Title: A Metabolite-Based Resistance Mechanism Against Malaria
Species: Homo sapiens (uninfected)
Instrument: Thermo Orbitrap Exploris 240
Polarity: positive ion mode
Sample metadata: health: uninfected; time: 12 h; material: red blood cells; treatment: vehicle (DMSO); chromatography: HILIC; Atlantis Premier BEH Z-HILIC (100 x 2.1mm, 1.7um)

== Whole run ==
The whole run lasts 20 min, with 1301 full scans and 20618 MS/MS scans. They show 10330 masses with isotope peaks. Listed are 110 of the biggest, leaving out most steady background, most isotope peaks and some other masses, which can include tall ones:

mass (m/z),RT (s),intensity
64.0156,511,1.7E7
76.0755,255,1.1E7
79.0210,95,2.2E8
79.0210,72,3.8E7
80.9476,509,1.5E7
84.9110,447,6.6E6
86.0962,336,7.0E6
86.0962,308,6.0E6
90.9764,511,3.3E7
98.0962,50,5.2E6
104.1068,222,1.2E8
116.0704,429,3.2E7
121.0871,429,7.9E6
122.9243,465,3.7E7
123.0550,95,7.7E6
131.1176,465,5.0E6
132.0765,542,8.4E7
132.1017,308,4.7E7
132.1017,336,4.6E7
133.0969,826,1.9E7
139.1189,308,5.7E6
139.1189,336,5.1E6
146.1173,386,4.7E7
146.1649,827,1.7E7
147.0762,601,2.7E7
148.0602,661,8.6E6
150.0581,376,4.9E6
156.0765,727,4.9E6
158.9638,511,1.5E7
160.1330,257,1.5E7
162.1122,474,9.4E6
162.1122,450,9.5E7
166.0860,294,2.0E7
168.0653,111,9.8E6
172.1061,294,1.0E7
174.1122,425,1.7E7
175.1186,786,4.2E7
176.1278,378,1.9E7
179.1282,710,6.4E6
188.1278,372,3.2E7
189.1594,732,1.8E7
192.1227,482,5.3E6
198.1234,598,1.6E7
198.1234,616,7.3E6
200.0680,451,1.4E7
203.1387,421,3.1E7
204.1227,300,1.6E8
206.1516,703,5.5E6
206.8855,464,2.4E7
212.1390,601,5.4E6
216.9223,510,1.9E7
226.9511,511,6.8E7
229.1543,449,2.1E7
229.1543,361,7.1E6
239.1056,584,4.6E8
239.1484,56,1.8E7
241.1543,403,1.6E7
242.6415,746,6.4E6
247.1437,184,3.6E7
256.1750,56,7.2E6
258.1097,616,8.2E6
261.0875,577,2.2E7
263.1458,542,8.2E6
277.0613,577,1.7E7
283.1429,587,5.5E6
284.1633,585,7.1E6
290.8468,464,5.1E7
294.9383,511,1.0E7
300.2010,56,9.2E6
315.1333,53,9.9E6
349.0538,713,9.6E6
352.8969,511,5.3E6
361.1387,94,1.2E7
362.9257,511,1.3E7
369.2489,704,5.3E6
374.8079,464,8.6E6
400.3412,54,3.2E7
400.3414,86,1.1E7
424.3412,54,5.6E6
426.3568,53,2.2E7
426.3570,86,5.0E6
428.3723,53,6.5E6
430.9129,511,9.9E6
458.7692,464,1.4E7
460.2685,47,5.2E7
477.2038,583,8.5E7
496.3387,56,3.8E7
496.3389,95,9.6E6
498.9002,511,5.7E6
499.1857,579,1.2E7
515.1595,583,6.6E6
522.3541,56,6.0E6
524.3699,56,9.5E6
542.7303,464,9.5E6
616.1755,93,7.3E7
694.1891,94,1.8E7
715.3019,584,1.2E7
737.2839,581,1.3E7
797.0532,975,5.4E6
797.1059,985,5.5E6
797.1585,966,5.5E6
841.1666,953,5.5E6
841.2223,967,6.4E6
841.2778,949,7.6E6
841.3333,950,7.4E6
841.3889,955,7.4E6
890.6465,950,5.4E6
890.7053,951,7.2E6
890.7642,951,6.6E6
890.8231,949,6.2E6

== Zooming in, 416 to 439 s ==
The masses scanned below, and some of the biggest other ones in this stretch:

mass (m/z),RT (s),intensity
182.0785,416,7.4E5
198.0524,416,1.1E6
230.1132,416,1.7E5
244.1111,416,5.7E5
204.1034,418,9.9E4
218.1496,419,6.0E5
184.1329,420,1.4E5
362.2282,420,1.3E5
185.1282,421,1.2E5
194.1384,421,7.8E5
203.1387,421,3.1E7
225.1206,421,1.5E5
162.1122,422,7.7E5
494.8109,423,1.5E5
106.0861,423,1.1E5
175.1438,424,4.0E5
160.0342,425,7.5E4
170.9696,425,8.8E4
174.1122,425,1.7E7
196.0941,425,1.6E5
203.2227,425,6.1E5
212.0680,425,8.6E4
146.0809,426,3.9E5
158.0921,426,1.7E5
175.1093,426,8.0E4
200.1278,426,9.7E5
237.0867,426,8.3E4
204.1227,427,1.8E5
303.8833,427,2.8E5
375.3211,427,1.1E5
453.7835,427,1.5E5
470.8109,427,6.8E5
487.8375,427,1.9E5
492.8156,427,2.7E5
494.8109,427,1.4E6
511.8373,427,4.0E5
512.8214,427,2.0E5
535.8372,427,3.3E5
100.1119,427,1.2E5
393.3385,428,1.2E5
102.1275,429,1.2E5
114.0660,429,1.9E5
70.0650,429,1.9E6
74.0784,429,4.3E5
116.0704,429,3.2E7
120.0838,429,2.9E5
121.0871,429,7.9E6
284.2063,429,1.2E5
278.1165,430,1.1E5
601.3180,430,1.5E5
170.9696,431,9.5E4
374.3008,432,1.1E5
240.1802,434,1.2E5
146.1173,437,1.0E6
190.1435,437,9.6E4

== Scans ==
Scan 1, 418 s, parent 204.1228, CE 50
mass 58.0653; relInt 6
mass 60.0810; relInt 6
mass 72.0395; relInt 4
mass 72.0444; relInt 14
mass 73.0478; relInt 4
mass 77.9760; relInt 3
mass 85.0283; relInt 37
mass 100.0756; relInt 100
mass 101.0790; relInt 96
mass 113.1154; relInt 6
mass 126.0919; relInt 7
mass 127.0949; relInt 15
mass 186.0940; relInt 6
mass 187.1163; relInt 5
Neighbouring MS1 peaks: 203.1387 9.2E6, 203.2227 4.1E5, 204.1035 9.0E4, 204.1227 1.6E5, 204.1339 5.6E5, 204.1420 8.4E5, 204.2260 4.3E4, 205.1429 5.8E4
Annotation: Composition C9H18NO4+; not identified further.
Peak assignments:
58.0653 = C3H8N+
60.0810 = C3H10N+
72.0444 = C3H6NO+
85.0283 = C4H5O2+
100.0756 = C5H10NO+
126.0919 = C7H12NO+ loss of C2H6O3

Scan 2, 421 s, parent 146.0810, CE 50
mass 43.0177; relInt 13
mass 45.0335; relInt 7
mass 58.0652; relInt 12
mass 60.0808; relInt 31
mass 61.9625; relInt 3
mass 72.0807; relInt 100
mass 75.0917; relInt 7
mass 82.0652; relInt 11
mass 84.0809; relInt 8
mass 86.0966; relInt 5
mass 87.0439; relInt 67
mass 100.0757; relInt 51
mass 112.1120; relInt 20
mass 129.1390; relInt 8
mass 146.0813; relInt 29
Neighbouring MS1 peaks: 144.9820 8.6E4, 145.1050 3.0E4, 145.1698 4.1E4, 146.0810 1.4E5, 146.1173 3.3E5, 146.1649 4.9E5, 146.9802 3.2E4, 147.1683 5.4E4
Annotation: C6H12NO3+; most likely C6H11NO3 as [M+H]+. No structure assigned. Likely class: Carboxylic acids and derivatives.
Peak assignments:
43.0177 = C2H3O+
45.0335 = C2H5O+
58.0652 = C3H8N+ loss of C3H4O3
60.0808 = C3H10N+ loss of C3H2O3
72.0807 = C4H10N+ loss of C2H2O3
82.0652 = C5H8N+ loss of CH2O2 + H2O
84.0809 = C5H10N+ loss of CH2O3
87.0439 = C4H7O2+ loss of C2H5NO
100.0757 = C5H10NO+ loss of CH2O2
146.0813 = C6H12NO3+ precursor

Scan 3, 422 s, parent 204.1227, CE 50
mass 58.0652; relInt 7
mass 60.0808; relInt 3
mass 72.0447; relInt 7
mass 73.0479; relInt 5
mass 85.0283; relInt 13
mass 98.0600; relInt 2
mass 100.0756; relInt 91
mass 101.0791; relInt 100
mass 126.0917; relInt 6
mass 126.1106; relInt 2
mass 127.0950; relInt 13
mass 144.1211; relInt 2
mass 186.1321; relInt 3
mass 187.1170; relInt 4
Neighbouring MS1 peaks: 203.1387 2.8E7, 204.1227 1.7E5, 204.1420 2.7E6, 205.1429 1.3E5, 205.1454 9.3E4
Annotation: Composition C9H18NO4+; not identified further. The spectrum may be mixed.

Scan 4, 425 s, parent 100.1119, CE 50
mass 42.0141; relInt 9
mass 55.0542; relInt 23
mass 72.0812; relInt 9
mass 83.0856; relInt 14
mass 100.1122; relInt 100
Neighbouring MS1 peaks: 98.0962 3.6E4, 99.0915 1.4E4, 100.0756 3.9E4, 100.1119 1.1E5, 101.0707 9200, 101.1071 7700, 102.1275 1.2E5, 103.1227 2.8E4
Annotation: C6H14N+; most likely C6H13N as [M+H]+. No structure assigned. Likely class: Organonitrogen compounds.
Peak assignments:
55.0542 = C4H7+ loss of C2H7N
72.0812 = C4H10N+ loss of C2H4
83.0856 = C6H11+ loss of NH3
100.1122 = C6H14N+ precursor
Structure candidates for C6H13N [M+H]+, most likely first:
Cyclohexylamine, NC1CCCCC1, p=0.24
2-ethyl-3-methylcyclopropan-1-amine, CCC1C(C)C1N, p=0.04
3-methylpent-3-en-2-amine, CC=C(C)C(C)N, p=0.03
none of these, p=0.69

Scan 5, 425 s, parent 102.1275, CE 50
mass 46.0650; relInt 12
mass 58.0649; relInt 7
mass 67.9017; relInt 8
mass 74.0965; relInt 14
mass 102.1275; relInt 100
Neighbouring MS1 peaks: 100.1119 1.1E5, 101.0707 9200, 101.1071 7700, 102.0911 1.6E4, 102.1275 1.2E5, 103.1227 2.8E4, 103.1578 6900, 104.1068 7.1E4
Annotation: C6H16N+; most likely C6H15N as [M+H]+. No structure assigned. Likely class: Organonitrogen compounds.
Peak assignments:
46.0650 = C2H8N+ loss of C4H8
58.0649 = C3H8N+ loss of C3H8
74.0965 = C4H12N+ loss of C2H4
102.1275 = C6H16N+ precursor
Structure candidates for C6H15N [M+H]+, most likely first:
Triethylamine, CCN(CC)CC, p=0.41
hexylamine, CCCCCCN, p=0.21
1,3-Dimethylbutylamine, CC(C)CC(C)N, p=0.06
none of these, p=0.32

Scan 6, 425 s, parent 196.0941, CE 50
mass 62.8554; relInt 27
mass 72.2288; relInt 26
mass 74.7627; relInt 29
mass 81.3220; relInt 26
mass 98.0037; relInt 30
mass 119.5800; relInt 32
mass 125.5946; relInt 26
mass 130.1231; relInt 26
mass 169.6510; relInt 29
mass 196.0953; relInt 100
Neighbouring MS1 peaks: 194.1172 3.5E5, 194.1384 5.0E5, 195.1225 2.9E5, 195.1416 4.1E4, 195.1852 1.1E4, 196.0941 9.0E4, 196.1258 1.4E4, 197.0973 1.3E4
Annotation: Composition C8H15NNaO3+; not identified further. Another ion of the same compound would help confirm this. Some main peaks are unassigned, so the spectrum may be mixed.

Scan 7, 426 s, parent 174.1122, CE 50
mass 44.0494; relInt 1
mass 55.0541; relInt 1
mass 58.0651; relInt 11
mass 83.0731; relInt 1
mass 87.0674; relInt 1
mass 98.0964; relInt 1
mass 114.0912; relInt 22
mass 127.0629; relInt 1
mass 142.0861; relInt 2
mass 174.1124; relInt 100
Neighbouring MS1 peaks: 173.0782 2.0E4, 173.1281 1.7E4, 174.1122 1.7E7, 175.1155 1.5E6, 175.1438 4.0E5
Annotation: Elutes with scan 6, and together they fit one molecule, C8H15NO3, as [M+Na]+ there and [M+H]+ here. The ion is then C8H16NO3+.
Peak assignments:
58.0651 = C3H8N+
98.0964 = C6H12N+ loss of C2H4O3
114.0912 = C6H12NO+ loss of C2H4O2
142.0861 = C7H12NO2+ loss of CH4O
174.1124 = C8H16NO3+ precursor
Structure candidates for C8H16NO3 [M]+, most likely first:
COC(=O)C1CC(O)C[N+]1(C)C (in silico), p=0.12
COC(=O)C1C(O)CC[N+]1(C)C (in silico), p=0.07
none of these, p=0.81

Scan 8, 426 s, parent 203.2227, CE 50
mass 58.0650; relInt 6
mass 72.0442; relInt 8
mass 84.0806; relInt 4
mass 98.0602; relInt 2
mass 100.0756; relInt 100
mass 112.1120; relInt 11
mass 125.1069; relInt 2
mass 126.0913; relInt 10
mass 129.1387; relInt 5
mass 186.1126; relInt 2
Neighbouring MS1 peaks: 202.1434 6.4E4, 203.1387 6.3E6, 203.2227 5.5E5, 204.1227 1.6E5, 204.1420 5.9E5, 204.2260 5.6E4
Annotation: Ion formula probably C10H27N4+. The spectrum may be mixed.

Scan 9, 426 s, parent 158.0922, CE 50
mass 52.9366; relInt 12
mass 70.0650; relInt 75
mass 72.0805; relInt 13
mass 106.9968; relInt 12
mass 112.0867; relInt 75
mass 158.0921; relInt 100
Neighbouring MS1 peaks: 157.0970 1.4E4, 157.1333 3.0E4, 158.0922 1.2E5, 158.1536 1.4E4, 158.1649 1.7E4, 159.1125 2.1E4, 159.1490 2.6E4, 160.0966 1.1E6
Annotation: C6H12N3O2+; most likely C6H11N3O2 as [M+H]+. No structure assigned. Likely class: Carboxylic acids and derivatives.
Peak assignments:
70.0650 = C4H8N+ loss of C2H4N2O2
72.0805 = C4H10N+ loss of C2H2N2O2
112.0867 = C5H10N3+ loss of CH2O2
158.0921 = C6H12N3O2+ precursor

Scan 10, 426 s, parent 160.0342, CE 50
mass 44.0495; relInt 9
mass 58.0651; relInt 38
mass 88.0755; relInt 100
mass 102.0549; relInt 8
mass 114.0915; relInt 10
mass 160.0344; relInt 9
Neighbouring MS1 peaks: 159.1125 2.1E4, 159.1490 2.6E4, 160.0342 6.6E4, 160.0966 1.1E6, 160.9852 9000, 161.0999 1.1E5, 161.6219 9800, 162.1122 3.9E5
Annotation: No confident match or formula. The spectrum may be mixed.

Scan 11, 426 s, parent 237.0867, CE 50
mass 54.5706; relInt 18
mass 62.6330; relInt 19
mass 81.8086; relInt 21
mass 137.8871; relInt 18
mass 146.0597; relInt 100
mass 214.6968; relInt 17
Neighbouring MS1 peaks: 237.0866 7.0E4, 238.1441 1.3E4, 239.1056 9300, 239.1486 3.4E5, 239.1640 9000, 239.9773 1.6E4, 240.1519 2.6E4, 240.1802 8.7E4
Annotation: Composition C11H13N2O4+; not identified further. A better scan would help confirm this.
Peak assignments:
146.0597 = C9H8NO+ loss of C2H5NO3
Structure candidates for C11H12N2O4 [M+H]+, most likely first:
Formylkynurenine, NC(CC(=O)c1ccccc1NC=O)C(=O)O, p=0.24
none of these, p=0.76

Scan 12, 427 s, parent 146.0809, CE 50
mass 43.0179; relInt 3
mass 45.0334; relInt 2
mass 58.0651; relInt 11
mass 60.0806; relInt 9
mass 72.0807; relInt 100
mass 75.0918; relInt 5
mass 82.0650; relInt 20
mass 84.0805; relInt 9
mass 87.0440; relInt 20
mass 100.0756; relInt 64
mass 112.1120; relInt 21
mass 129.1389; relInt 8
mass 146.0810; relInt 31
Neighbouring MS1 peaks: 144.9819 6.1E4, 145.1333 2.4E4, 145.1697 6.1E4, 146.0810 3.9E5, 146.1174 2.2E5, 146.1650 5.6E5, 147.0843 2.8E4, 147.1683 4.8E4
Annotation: C6H12NO3+; most likely C6H11NO3 as [M+H]+. No structure assigned.
Peak assignments:
58.0651 = C3H8N+ loss of C3H4O3
60.0806 = C3H10N+ loss of C3H2O3
72.0807 = C4H10N+ loss of C2H2O3
82.0650 = C5H8N+ loss of CH2O2 + H2O
84.0805 = C5H10N+ loss of CH2O3
87.0440 = C4H7O2+ loss of C2H5NO
100.0756 = C5H10NO+ loss of CH2O2
146.0810 = C6H12NO3+ precursor

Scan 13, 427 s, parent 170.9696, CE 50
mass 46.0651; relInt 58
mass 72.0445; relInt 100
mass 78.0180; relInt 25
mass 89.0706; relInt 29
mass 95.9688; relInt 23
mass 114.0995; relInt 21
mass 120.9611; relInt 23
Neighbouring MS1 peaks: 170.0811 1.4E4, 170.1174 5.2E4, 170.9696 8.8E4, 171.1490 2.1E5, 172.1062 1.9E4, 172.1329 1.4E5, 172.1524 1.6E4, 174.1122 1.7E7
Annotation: Not annotated. The spectrum may be mixed.

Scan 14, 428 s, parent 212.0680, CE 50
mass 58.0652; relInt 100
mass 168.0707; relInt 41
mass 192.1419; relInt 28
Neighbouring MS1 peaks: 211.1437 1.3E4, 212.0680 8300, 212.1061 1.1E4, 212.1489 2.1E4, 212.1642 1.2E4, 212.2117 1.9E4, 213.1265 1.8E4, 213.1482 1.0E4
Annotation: Appears at about the same time as scan 6, and together they fit one molecule, C8H15NO3, as [M+Na]+ there and [M+K]+ here. So this ion is probably C8H15KNO3+.
Peak assignments:
58.0652 = C3H8N+

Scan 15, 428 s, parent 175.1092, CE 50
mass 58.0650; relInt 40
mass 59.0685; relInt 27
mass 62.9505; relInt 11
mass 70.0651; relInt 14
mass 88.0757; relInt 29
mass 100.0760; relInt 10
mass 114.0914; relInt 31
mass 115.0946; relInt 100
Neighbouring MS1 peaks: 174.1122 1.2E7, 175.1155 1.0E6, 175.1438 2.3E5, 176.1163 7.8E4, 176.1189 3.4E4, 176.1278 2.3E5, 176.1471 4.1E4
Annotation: Low-mass fragments fit 114.0914 C6H12NO+, 100.0760 C5H10NO+, 88.0757 C4H10NO+, 70.0651 C4H8N+, 58.0650 C3H8N+. The spectrum may be mixed.

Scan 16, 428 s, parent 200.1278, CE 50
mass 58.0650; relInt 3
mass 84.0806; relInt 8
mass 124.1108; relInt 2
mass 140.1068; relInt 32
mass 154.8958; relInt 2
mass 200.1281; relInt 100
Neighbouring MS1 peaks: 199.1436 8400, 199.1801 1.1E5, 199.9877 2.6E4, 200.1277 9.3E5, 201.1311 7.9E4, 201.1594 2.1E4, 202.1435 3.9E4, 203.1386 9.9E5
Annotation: Composition C10H18NO3+; not identified further.
Peak assignments:
58.0650 = C3H8N+
84.0806 = C5H10N+
140.1068 = C8H14NO+ loss of C2H4O2
200.1281 = C10H18NO3+ precursor

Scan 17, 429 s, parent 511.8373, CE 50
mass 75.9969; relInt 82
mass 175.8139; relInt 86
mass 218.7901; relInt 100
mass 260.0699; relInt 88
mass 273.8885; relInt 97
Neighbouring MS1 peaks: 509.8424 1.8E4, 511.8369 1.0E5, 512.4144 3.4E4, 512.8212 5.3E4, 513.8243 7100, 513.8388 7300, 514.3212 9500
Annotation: Reads as inorganic or metal-containing ion.

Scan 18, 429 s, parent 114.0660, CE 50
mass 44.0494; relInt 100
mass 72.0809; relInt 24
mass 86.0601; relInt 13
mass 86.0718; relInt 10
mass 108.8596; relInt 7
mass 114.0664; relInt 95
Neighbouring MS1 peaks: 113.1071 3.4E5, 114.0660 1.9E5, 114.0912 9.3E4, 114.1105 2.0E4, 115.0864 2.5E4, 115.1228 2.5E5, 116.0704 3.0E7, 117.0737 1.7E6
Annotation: Likely Creatinine, CN1CC(=O)NC1=N (C4H7N3O, [M+H]+).
Peak assignments:
44.0494 = C2H6N+ loss of C2H2N2O
86.0718 = C3H8N3+ loss of CO
114.0664 = C4H8N3O+ precursor
Structure candidates for C4H7N3O [M+H]+, most likely first:
Creatinine, CN1CC(=O)NC1=N, p=0.87
none of these, p=0.13

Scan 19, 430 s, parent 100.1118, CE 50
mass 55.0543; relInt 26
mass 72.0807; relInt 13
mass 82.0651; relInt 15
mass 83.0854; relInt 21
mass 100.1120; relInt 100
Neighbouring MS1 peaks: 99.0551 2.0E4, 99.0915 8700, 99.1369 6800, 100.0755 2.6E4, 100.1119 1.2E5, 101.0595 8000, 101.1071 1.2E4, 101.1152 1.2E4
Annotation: C6H14N+; most likely C6H13N as [M+H]+. No structure assigned. Likely class: Organonitrogen compounds.
Peak assignments:
55.0543 = C4H7+ loss of C2H7N
72.0807 = C4H10N+ loss of C2H4
83.0854 = C6H11+ loss of NH3
100.1120 = C6H14N+ precursor
Structure candidates for C6H13N [M+H]+, most likely first:
Cyclohexylamine, NC1CCCCC1, p=0.12
2,2,3,3-tetramethylaziridine, CC1(C)NC1(C)C, p=0.04
none of these, p=0.84

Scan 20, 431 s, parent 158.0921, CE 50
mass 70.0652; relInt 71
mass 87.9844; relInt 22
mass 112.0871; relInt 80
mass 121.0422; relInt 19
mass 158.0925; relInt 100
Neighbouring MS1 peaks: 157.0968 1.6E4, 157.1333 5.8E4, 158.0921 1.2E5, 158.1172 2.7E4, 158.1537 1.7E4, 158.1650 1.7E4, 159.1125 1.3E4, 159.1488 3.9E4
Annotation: C6H12N3O2+; most likely C6H11N3O2 as [M+H]+. No structure assigned. Likely class: Carboxylic acids and derivatives.
Peak assignments:
70.0652 = C4H8N+ loss of C2H4N2O2
112.0871 = C5H10N3+ loss of CH2O2
158.0925 = C6H12N3O2+ precursor
Structure candidates for C6H11N3O2 [M+H]+, most likely first:
4,6-dimethyl-1,2,5-triazepane-3,7-dione, CC1NC(C)C(O)=NN=C1O, p=0.09
2-(3-amino-2-methylideneimidazolidin-1-yl)acetic acid, C=C1N(N)CCN1CC(=O)O, p=0.05
none of these, p=0.86

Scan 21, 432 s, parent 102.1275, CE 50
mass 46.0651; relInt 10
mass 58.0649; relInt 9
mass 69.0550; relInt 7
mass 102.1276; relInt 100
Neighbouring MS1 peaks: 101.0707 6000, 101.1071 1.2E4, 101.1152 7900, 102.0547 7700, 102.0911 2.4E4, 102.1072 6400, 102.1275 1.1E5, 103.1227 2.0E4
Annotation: C6H16N+; most likely C6H15N as [M+H]+. No structure assigned. Likely class: Organonitrogen compounds.
Peak assignments:
46.0651 = C2H8N+ loss of C4H8
58.0649 = C3H8N+ loss of C3H8
102.1276 = C6H16N+ precursor

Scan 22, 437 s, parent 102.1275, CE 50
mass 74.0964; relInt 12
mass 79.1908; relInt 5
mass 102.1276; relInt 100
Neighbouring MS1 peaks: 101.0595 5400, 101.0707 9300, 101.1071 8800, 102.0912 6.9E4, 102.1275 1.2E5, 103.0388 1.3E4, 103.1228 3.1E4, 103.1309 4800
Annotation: Likely Triethylamine, CCN(CC)CC (C6H15N, [M+H]+). Likely class: Organonitrogen compounds. A better scan would help confirm this.
Peak assignments:
74.0964 = C4H12N+ loss of C2H4
102.1276 = C6H16N+ precursor
Structure candidates for C6H15N [M+H]+, most likely first:
Triethylamine, CCN(CC)CC, p=0.72
none of these, p=0.28

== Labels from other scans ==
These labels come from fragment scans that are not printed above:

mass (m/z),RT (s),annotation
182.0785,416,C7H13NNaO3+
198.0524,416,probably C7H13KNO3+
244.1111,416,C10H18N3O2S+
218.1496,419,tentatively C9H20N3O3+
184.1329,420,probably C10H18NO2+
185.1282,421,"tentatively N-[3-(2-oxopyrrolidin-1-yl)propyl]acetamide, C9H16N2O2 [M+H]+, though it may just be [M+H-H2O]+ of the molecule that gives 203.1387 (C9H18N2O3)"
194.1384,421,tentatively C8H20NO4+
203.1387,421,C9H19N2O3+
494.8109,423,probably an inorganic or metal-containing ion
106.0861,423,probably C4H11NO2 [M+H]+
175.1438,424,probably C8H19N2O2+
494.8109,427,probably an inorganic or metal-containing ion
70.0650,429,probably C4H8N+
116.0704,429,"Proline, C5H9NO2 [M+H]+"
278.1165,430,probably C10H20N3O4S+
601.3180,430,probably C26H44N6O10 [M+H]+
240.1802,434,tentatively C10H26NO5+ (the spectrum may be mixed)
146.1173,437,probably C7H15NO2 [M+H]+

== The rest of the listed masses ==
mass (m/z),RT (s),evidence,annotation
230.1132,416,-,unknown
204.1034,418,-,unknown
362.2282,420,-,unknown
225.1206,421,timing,probably [M+Na]+ of the molecule that gives 203.1387 (C9H18N2O3)
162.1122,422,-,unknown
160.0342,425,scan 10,unknown
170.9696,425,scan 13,unknown
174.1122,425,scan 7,"C8H16NO3+, which with 196.0941 and 212.0680 fits [M+H]+ of C8H15NO3"
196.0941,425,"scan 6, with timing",probably [M+Na]+ of the molecule that gives 174.1122 (C8H15NO3)
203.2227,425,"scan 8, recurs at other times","tentatively C10H27N4+ (the spectrum may be mixed) (perhaps background, or a peak's tail)"
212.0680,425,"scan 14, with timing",probably [M+K]+ of the molecule that gives 174.1122 (C8H15NO3)
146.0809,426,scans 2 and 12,probably C6H11NO3 [M+H]+
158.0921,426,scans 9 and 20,probably C6H11N3O2 [M+H]+
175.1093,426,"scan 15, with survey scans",probably an isotope peak of 174.1122
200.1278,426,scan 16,C10H18NO3+
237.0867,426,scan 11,probably C11H13N2O4+
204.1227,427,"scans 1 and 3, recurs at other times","C9H18NO4+ (perhaps background, or a peak's tail)"
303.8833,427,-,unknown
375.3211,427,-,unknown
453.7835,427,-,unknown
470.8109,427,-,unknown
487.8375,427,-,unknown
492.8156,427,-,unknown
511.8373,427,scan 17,probably an inorganic or metal-containing ion
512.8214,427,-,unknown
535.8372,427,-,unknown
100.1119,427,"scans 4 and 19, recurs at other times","probably C6H13N [M+H]+ (perhaps background, or a peak's tail)"
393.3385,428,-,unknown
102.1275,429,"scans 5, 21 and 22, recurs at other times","likely Triethylamine, C6H15N [M+H]+, usually a lab contaminant (perhaps background, or a peak's tail)"
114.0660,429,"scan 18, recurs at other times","likely Creatinine, C4H7N3O [M+H]+ (perhaps background, or a peak's tail)"
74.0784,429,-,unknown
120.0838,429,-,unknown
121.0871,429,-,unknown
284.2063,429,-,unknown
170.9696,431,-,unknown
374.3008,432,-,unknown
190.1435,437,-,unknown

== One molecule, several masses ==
- At 421 s, 2 masses probably come from one molecule, C9H18N2O3: 203.1387 [M+H]+ and 225.1206 [M+Na]+.
- At 425 s, 3 masses probably come from one molecule, C8H15NO3: 174.1122 [M+H]+, 196.0941 [M+Na]+ and 212.0680 [M+K]+.